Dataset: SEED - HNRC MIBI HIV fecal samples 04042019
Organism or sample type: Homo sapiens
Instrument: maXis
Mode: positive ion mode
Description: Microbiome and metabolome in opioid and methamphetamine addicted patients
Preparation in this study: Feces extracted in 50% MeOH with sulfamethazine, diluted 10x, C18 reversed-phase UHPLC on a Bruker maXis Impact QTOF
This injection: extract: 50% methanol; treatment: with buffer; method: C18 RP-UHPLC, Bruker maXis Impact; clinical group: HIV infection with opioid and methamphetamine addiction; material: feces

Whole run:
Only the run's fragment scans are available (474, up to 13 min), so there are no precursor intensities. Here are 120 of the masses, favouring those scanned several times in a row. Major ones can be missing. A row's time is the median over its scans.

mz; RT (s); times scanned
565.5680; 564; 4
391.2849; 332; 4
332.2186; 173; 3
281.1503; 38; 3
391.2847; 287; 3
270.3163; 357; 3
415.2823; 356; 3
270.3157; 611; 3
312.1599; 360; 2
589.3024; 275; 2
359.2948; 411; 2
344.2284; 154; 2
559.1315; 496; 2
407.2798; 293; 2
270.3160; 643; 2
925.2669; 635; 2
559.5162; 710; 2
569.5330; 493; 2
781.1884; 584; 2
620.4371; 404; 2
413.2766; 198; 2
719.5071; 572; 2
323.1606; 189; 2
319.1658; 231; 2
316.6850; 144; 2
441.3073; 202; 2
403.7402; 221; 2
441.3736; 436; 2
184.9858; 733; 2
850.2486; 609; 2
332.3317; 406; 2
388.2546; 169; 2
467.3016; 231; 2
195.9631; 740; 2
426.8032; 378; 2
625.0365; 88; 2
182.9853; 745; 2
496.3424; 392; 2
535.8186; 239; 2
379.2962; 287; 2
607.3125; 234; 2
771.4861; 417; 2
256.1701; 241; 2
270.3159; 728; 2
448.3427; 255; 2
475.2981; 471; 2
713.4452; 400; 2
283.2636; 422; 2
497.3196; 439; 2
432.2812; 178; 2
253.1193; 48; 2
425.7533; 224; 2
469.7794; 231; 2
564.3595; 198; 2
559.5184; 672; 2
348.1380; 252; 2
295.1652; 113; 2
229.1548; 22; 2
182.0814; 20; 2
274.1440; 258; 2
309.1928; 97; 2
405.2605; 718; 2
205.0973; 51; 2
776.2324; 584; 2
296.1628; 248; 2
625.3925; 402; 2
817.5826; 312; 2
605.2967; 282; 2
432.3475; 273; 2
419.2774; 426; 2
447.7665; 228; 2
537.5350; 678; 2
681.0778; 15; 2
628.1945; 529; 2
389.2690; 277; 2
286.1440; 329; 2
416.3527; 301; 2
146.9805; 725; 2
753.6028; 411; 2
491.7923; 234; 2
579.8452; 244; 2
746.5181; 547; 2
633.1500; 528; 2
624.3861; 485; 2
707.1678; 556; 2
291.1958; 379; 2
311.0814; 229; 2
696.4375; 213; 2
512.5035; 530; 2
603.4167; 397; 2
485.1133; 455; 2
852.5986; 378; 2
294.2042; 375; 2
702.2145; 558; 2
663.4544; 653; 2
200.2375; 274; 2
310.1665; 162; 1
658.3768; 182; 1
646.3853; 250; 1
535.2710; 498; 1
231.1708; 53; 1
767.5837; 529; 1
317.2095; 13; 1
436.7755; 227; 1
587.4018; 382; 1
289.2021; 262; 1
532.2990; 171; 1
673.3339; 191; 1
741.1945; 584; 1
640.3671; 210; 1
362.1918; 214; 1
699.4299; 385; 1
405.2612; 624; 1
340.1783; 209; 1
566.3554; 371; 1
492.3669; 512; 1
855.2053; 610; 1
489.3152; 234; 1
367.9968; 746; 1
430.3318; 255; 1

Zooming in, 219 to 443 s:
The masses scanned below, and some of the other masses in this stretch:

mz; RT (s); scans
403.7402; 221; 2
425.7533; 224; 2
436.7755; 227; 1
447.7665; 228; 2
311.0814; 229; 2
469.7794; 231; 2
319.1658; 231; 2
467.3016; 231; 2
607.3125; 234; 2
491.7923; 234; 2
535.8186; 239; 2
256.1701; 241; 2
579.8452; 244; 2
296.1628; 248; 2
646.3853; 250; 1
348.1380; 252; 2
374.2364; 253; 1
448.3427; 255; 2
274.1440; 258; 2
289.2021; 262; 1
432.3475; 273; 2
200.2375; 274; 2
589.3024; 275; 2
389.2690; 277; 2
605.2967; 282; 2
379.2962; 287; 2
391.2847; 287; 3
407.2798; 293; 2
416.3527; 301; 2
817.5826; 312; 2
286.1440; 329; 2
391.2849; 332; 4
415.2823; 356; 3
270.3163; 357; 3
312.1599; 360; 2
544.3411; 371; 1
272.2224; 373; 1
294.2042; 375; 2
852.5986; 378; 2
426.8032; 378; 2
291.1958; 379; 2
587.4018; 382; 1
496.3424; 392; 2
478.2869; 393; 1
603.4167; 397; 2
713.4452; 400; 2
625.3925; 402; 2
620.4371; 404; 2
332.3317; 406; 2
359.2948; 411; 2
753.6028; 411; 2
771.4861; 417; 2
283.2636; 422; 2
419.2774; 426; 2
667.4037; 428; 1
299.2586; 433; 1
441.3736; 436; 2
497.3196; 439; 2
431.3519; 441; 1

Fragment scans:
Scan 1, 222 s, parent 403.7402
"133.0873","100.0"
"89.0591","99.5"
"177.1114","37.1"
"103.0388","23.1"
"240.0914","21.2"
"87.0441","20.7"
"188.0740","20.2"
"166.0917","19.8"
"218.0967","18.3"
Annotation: By mass alone: 103.0388 C4H7O3+, 87.0441 C4H7O2+.

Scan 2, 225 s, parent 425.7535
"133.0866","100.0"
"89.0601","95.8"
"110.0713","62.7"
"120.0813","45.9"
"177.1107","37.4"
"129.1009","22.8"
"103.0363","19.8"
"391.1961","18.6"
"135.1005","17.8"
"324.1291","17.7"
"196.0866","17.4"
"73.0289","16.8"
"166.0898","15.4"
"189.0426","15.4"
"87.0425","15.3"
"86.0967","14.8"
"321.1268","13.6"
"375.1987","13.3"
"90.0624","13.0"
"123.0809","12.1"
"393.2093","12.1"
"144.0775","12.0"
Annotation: By mass alone: 123.0809 C8H11O+, 120.0813 C8H10N+, 110.0713 C5H8N3+, 89.0601 C4H9O2+, 86.0967 C5H12N+, 73.0289 C3H5O2+.

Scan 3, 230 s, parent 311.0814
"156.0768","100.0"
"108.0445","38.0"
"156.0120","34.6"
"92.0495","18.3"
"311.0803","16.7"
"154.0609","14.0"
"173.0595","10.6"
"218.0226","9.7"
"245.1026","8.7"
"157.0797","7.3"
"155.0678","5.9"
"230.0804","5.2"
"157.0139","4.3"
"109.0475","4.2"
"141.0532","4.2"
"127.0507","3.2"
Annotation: Likely Sulfadimethoxine, COc1cc(NS(=O)(=O)c2ccc(N)cc2)nc(OC)n1 (C12H14N4O4S, [M+H]+). Class: Benzene and substituted derivatives.
Chance of each structure for C12H14N4O4S [M+H]+:
Sulfadimethoxine, COc1cc(NS(=O)(=O)c2ccc(N)cc2)nc(OC)n1 (79%)
sulphamoprine, COc1cc(OC)nc(NS(=O)(=O)c2ccc(N)cc2)n1 (9%)
Sulfadoxine, COc1ncnc(NS(=O)(=O)c2ccc(N)cc2)c1OC (5%)
not listed (7%)
Fragment ions:
92.0495 C6H6N+ (*c1ccc(N)cc1)
108.0445 C6H6NO+
154.0609 C6H8N3O2+ (*Nc1cc(OC)nc(OC)n1)
156.0120 C6H6NO2S+ (*S(=O)(=O)c1ccc(N)cc1)
156.0768 C6H10N3O2+ (*Nc1cc(OC)nc(OC)n1)
218.0226 C6H8N3O4S+ (*S(=O)(=O)Nc1cc(OC)nc(OC)n1)
245.1026 C12H13N4O2+
311.0803 precursor

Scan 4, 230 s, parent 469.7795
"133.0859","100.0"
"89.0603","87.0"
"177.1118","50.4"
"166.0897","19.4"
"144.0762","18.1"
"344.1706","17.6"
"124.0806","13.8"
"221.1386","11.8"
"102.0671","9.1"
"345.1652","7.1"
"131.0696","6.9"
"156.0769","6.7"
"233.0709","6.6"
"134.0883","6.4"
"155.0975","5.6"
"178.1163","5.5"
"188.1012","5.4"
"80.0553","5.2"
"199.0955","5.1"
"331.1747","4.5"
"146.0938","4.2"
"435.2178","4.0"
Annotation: By mass alone: 156.0769 C6H10N3O2+, 133.0859 C6H13O3+, 89.0603 C4H9O2+.

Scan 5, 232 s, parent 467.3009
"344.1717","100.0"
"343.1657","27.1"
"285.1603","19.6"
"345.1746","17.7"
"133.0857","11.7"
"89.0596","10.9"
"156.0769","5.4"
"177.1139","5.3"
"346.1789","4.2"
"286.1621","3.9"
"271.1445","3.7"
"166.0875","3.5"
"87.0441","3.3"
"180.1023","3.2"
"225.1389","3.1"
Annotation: By mass alone: 156.0769 C6H10N3O2+, 133.0857 C6H13O3+, 89.0596 C4H9O2+.

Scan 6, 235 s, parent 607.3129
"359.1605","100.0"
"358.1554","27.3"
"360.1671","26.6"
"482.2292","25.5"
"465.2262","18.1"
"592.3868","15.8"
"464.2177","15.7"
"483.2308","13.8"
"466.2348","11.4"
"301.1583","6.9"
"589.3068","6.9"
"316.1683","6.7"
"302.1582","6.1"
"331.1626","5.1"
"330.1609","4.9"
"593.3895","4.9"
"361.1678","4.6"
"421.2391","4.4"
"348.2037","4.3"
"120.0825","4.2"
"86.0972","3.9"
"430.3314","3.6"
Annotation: Likely formula C33H42N4O7 ([M+H]+, ion C33H43N4O7+). Class: Tetrapyrroles and derivatives.
Fragment ions:
301.1583 C22H21O+
330.1609 C21H20N3O+
358.1554 C22H20N3O2+
359.1605 C19H23N2O5+
360.1671 C19H24N2O5+•
464.2177 C26H30N3O5+
466.2348 C26H32N3O5+
482.2292 C26H32N3O6+

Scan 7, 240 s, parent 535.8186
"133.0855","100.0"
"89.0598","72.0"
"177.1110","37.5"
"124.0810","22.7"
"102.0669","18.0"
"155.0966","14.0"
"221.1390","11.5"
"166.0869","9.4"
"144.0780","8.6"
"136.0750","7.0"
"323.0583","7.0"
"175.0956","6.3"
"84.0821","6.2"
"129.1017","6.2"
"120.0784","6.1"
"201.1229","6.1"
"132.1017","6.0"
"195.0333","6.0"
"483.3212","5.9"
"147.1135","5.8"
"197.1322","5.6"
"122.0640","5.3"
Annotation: By mass alone: 166.0869 C9H12NO2+, 133.0855 C6H13O3+, 132.1017 C6H14NO2+, 89.0598 C4H9O2+.

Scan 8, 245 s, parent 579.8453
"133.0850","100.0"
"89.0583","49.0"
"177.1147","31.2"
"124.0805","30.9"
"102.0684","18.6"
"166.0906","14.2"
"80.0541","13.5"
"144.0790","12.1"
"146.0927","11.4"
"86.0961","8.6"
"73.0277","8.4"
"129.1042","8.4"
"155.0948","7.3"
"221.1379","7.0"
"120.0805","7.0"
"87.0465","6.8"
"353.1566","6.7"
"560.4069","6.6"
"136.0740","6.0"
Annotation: By mass alone: 146.0927 C5H12N3O2+, 120.0805 C8H10N+, 86.0961 C5H12N+.

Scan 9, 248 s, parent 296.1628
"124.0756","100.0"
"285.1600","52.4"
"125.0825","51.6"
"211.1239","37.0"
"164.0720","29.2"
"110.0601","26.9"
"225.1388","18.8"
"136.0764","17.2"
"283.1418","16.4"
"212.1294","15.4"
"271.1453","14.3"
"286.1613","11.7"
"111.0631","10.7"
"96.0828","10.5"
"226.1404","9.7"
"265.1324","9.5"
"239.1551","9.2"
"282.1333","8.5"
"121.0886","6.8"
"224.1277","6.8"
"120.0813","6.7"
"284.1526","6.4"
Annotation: By mass alone: 125.0825 C5H9N4+, 124.0756 C7H10NO+, 120.0813 C8H10N+, 110.0601 C6H8NO+.

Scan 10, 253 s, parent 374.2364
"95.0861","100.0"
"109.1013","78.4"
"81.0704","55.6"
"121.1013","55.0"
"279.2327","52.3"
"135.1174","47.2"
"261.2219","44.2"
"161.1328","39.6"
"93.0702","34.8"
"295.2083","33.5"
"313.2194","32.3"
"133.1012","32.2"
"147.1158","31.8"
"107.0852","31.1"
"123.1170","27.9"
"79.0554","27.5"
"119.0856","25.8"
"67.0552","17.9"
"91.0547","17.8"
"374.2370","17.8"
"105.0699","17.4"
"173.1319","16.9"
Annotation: Candidate ion formulas, none certain: C19H36NO4S+, score 0.87; C22H33ClN3+, score 0.10. The first would be C19H35NO4S as [M+H]+. Assuming C19H36NO4S+: assigned product ions: 313.2194 C18H33O2S+, 295.2083 C18H31OS+, 279.2327 C18H31O2+, 261.2219 C18H29O+, 173.1319 C13H17+, 161.1328 C12H17+, 135.1174 C10H15+, 133.1012 C10H13+, 123.1170 C9H15+, 121.1013 C9H13+, 119.0856 C9H11+, 109.1013 C8H13+, 107.0852 C8H11+, 105.0699 C8H9+, 95.0861 C7H11+, 93.0702 C7H9+, 91.0547 C7H7+, 81.0704 C6H9+, 67.0552 C5H7+.

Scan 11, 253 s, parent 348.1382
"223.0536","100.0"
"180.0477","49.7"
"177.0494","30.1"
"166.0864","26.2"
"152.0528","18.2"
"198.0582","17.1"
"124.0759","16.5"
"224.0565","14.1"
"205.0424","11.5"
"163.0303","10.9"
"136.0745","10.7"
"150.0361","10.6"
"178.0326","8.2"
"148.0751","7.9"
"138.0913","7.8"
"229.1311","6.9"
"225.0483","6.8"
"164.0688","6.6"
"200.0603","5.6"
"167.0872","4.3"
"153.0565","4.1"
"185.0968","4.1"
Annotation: By mass alone: 166.0864 C9H12NO2+, 138.0913 C8H12NO+, 124.0759 C7H10NO+.

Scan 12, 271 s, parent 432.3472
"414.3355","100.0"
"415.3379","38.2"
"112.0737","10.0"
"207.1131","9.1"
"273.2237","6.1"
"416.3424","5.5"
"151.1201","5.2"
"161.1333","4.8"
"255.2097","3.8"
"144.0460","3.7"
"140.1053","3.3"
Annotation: The ion is C27H46NO3+. A better scan would help confirm this.

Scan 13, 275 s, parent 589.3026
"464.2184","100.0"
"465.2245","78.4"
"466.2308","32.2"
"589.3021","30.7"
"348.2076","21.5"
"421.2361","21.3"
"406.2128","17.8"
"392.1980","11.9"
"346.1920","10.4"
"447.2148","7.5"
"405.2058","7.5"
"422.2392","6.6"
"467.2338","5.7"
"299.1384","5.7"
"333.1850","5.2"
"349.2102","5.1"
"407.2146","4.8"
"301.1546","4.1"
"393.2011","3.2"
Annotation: Likely formula C33H40N4O6 ([M+H]+, ion C33H41N4O6+). Class: Tetrapyrroles and derivatives.
Chance of each structure for C33H40N4O6 [M+H]+:
CC=C1C(=CC2=NC(=Cc3[nH]c(CC4NC(=O)C(CC)=C4C)c(C)c3CCC(=O)O)C(CCC(=O)O)=C2C)NC(=O)C1C (in silico) (13%)
not listed (87%)
Fragment ions:
299.1384 C17H19N2O3+
301.1546 C17H21N2O3+
333.1850 C23H25O2+
346.1920 C22H24N3O+
348.2076 C22H26N3O+
392.1980 C23H26N3O3+
405.2058 C26H29O4+
406.2128 C24H28N3O3+
421.2361 C25H31N3O3+•
464.2184 C26H30N3O5+
589.3021 precursor

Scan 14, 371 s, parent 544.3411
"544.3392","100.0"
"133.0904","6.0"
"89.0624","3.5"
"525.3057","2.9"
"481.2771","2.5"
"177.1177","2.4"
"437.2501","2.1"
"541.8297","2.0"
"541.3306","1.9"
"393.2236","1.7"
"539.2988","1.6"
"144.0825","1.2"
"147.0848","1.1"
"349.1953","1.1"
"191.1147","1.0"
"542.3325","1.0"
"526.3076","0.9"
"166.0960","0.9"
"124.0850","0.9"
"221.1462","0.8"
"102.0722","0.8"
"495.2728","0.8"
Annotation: Best ion formula, uncertain: C30H51KNO5+. This ion alone may not settle the call.

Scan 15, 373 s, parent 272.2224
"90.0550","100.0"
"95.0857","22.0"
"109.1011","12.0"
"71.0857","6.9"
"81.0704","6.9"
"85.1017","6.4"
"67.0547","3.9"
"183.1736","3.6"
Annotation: Likely 2-(dodecanoylamino)propanoic acid, CCCCCCCCCCCC(=O)NC(C)C(=O)O or a close isomer (C15H29NO3, [M+H]+).
Chance of each structure for C15H29NO3 [M+H]+:
2-(dodecanoylamino)propanoic acid, CCCCCCCCCCCC(=O)NC(C)C(=O)O (41%)
N-Dodecanoyl-N-methylglycine, CCCCCCCCCCCC(=O)N(C)CC(=O)O (17%)
not listed (42%)
Fragment ions:
71.0857 C5H11+
81.0704 C6H9+
85.1017 C6H13+
90.0550 C3H8NO2+
95.0857 C7H11+
109.1011 C8H13+

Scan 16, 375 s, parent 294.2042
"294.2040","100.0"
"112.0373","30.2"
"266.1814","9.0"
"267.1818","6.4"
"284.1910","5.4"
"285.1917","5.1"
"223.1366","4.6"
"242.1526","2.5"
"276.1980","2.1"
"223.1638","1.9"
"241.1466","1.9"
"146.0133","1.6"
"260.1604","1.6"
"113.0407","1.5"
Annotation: Elutes with scan 15, and together they fit one molecule, C15H29NO3, as [M+H]+ there and [M+Na]+ here. From this scan alone: Likely N-Dodecanoyl-N-methylglycine, CCCCCCCCCCCC(=O)N(C)CC(=O)O or a close isomer (C15H29NO3, [M+Na]+).

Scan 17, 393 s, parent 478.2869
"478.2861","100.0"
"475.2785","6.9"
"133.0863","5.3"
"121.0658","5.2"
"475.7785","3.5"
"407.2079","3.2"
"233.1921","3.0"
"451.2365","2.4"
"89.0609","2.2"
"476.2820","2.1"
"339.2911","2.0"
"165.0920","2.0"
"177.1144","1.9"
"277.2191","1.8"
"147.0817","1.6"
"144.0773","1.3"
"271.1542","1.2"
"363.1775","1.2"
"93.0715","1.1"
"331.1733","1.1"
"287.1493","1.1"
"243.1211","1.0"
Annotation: By mass alone: 144.0773 C5H10N3O2+, 133.0863 C6H13O3+.

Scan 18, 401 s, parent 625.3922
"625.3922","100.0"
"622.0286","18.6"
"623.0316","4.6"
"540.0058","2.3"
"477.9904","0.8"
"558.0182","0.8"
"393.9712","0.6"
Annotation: The ion is C32H58NaO10+. This ion alone may not settle the call.

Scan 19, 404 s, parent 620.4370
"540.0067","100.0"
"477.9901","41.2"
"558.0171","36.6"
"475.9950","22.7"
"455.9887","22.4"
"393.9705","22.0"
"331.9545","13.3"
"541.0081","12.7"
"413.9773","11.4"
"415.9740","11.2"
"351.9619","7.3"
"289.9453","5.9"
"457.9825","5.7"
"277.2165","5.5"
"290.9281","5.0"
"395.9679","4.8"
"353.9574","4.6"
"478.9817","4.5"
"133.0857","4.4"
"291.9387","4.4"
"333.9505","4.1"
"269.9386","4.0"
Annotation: The ion is C32H62NO10+. A better scan would help confirm this. Much of the strong signal is not assigned to this ion.

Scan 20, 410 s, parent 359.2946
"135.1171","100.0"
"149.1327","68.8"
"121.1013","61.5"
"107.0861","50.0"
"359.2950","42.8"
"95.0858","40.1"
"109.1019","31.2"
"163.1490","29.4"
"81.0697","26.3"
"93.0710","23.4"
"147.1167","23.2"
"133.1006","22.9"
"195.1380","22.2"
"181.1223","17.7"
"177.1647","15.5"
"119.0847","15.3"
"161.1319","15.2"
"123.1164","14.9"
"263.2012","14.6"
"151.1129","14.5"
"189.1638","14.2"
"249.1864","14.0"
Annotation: [M+H-H2O]+ of C24H40O3; best candidate, uncertain: Lithocholic acid, CC(CCC(=O)O)C1CCC2C3CCC4CC(O)CCC4(C)C3CCC12C.
Chance of each structure for C24H40O3 [M+H-H2O]+:
Lithocholic acid, CC(CCC(=O)O)C1CCC2C3CCC4CC(O)CCC4(C)C3CCC12C (59%)
CC(CCC(=O)O)C1CCC2C3CCC4CCCC(O)C4(C)C3CCC12C (4%)
7alpha-Hydroxy-5beta-cholan-24-oic Acid, CC(CCC(=O)O)C1CCC2C3C(O)CC4CCCCC4(C)C3CCC12C (3%)
not listed (34%)
Fragment ions:
81.0697 C6H9+
95.0858 C7H11+
107.0861 C8H11+
109.1019 C8H13+
119.0847 C9H11+
121.1013 C9H13+
123.1164 C9H15+
133.1006 C10H13+
135.1171 C10H15+
147.1167 C11H15+
149.1327 C11H17+
161.1319 C12H17+
163.1490 C12H19+
177.1647 C13H21+
181.1223 C11H17O2+
189.1638 C14H21+
195.1380 C12H19O2+
263.2012 C17H27O2+
359.2950 precursor

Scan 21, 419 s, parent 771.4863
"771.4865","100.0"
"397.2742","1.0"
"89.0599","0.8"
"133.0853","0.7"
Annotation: Best ion formula, uncertain: C39H72NaO13+. This ion alone may not settle the call.
Fragment ions:
89.0599 C4H9O2+
133.0853 C6H13O3+
397.2742 C26H37O3+
771.4865 precursor

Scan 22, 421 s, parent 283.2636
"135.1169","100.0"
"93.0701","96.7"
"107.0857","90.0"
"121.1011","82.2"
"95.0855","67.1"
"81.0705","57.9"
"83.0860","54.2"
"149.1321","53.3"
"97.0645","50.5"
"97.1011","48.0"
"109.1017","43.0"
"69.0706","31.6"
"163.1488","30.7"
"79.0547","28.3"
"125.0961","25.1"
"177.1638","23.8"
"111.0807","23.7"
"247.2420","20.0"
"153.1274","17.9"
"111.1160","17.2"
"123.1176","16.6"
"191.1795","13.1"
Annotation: Likely formula C18H34O2 ([M+H]+, ion C18H35O2+).
Fragment ions:
69.0706 C5H9+
79.0547 C6H7+
81.0705 C6H9+
83.0860 C6H11+
93.0701 C7H9+
95.0855 C7H11+
97.0645 C6H9O+
97.1011 C7H13+
107.0857 C8H11+
109.1017 C8H13+
111.0807 C7H11O+
111.1160 C8H15+
121.1011 C9H13+
123.1176 C9H15+
125.0961 C8H13O+
135.1169 C10H15+
149.1321 C11H17+
153.1274 C10H17O+
247.2420 C18H31+

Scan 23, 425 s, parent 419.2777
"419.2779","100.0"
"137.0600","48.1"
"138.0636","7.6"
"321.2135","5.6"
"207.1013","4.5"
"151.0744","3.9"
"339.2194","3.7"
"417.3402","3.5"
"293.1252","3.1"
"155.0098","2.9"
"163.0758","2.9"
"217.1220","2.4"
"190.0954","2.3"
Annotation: Best ion formula, uncertain: C23H40NaO5+. A better scan would help confirm this.
Fragment ions:
137.0600 C8H9O2+
163.0758 C10H11O2+
207.1013 C12H15O3+
217.1220 C14H17O2+
419.2779 precursor

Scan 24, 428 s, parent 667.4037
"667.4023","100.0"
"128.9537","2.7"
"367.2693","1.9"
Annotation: The ion is C34H60NaO11+. This ion alone may not settle the call.

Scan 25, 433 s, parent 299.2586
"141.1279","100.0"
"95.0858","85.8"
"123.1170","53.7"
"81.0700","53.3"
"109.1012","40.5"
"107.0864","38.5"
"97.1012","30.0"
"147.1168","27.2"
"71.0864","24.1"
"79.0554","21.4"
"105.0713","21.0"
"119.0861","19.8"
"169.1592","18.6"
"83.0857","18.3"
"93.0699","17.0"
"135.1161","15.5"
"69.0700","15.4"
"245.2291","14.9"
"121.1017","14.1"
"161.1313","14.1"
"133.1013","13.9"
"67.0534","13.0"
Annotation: [M+H]+ of C18H34O3; best candidate, uncertain: 10-Oxooctadecanoic acid, CCCCCCCCC(=O)CCCCCCCCC(=O)O.
Chance of each structure for C18H34O3 [M+H]+:
10-Oxooctadecanoic acid, CCCCCCCCC(=O)CCCCCCCCC(=O)O (65%)
not listed (35%)
Fragment ions:
67.0534 C5H7+
69.0700 C5H9+
71.0864 C5H11+
81.0700 C6H9+
83.0857 C6H11+
93.0699 C7H9+
95.0858 C7H11+
97.1012 C7H13+
107.0864 C8H11+
109.1012 C8H13+
119.0861 C9H11+
121.1017 C9H13+
123.1170 C9H15+
133.1013 C10H13+
135.1161 C10H15+
141.1279 C9H17O+
147.1168 C11H15+
169.1592 C11H21O+

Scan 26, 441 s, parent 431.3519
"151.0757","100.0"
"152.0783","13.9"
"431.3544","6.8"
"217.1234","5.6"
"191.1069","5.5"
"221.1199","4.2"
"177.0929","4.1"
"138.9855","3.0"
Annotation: Likely formula C28H46O3 ([M+H]+, ion C28H47O3+).
Chance of each structure for C28H46O3 [M+H]+:
Cc1c(O)cc2c(c1C)OC(C)(C(=O)CCC(C)CCCC(C)CCCC(C)C)CC2 (in silico) (8%)
Cc1c(O)cc2c(c1C)OC(C)(CCCC(C)CCCC(C)CCCC(C)C)CC2=O (4%)
not listed (88%)
Fragment ions:
151.0757 C9H11O2+
191.1069 C12H15O2+
217.1234 C14H17O2+
431.3544 precursor

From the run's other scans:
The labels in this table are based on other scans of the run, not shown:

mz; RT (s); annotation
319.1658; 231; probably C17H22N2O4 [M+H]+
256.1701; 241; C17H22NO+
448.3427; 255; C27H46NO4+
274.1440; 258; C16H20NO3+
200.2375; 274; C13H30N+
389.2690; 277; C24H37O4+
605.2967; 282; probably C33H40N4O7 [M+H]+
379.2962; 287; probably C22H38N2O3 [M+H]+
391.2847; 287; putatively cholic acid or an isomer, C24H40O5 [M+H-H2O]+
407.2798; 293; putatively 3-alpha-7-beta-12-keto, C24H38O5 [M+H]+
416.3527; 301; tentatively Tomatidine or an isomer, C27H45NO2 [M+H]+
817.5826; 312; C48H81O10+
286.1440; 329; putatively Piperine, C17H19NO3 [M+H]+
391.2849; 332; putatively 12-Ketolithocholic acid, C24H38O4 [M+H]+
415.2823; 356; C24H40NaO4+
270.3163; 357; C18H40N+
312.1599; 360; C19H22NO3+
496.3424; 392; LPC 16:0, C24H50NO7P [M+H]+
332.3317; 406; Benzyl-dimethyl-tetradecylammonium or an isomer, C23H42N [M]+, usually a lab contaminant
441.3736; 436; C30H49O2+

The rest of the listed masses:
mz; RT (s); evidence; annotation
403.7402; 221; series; likely a PEG-type polymer or detergent, in a series 44.026 Da apart in neutral mass
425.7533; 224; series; likely a PEG-type polymer or detergent, in a series 44.026 Da apart in neutral mass
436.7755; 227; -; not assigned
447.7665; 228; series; likely a PEG-type polymer or detergent, in a series 44.026 Da apart in neutral mass
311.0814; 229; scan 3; likely Sulfadimethoxine, C12H14N4O4S [M+H]+, often an added standard
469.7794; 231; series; likely a PEG-type polymer or detergent, in a series 44.026 Da apart in neutral mass
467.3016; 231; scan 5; not assigned
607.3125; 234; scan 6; probably C33H42N4O7 [M+H]+
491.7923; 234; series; likely a PEG-type polymer or detergent, in a series 44.026 Da apart in neutral mass
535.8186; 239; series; likely a PEG-type polymer or detergent, in a series 44.026 Da apart in neutral mass
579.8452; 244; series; likely a PEG-type polymer or detergent, in a series 44.026 Da apart in neutral mass
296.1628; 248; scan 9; not assigned
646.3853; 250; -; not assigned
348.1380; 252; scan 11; not assigned
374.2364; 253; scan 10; not assigned
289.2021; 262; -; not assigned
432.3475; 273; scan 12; probably C27H46NO3+
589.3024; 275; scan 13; probably C33H40N4O6 [M+H]+
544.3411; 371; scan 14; tentatively C30H51KNO5+, in a PEG-type series, so probably a contaminant
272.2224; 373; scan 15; likely 2-(dodecanoylamino)propanoic acid or an isomer, C15H29NO3 [M+H]+
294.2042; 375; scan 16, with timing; likely N-Dodecanoyl-N-methylglycine or an isomer, C15H29NO3 [M+Na]+, usually a lab contaminant, though it may just be [M+Na]+ of the molecule that gives 272.2224 (likely 2-(dodecanoylamino)propanoic acid or an isomer)
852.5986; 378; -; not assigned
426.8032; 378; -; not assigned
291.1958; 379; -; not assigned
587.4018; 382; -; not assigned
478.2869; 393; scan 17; not assigned
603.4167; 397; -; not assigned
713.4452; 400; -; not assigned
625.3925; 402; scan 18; probably C32H58NaO10+
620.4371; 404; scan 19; probably C32H62NO10+ (the spectrum may be mixed)
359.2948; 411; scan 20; tentatively Lithocholic acid, C24H40O3 [M+H-H2O]+
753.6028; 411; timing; probably [2M+H]+ of the molecule that gives 359.2948 (tentatively Lithocholic acid)
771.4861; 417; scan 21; tentatively C39H72NaO13+
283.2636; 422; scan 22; probably C18H34O2 [M+H]+
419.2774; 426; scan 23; tentatively C23H40NaO5+
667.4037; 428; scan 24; probably C34H60NaO11+
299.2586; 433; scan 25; tentatively 10-Oxooctadecanoic acid, C18H34O3 [M+H]+
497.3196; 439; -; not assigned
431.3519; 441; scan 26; probably C28H46O3 [M+H]+

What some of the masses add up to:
- At 411 s, 2 masses probably come from one molecule, tentatively Lithocholic acid (C24H40O3): 359.2948 [M+H-H2O]+ and 753.6028 [2M+H]+.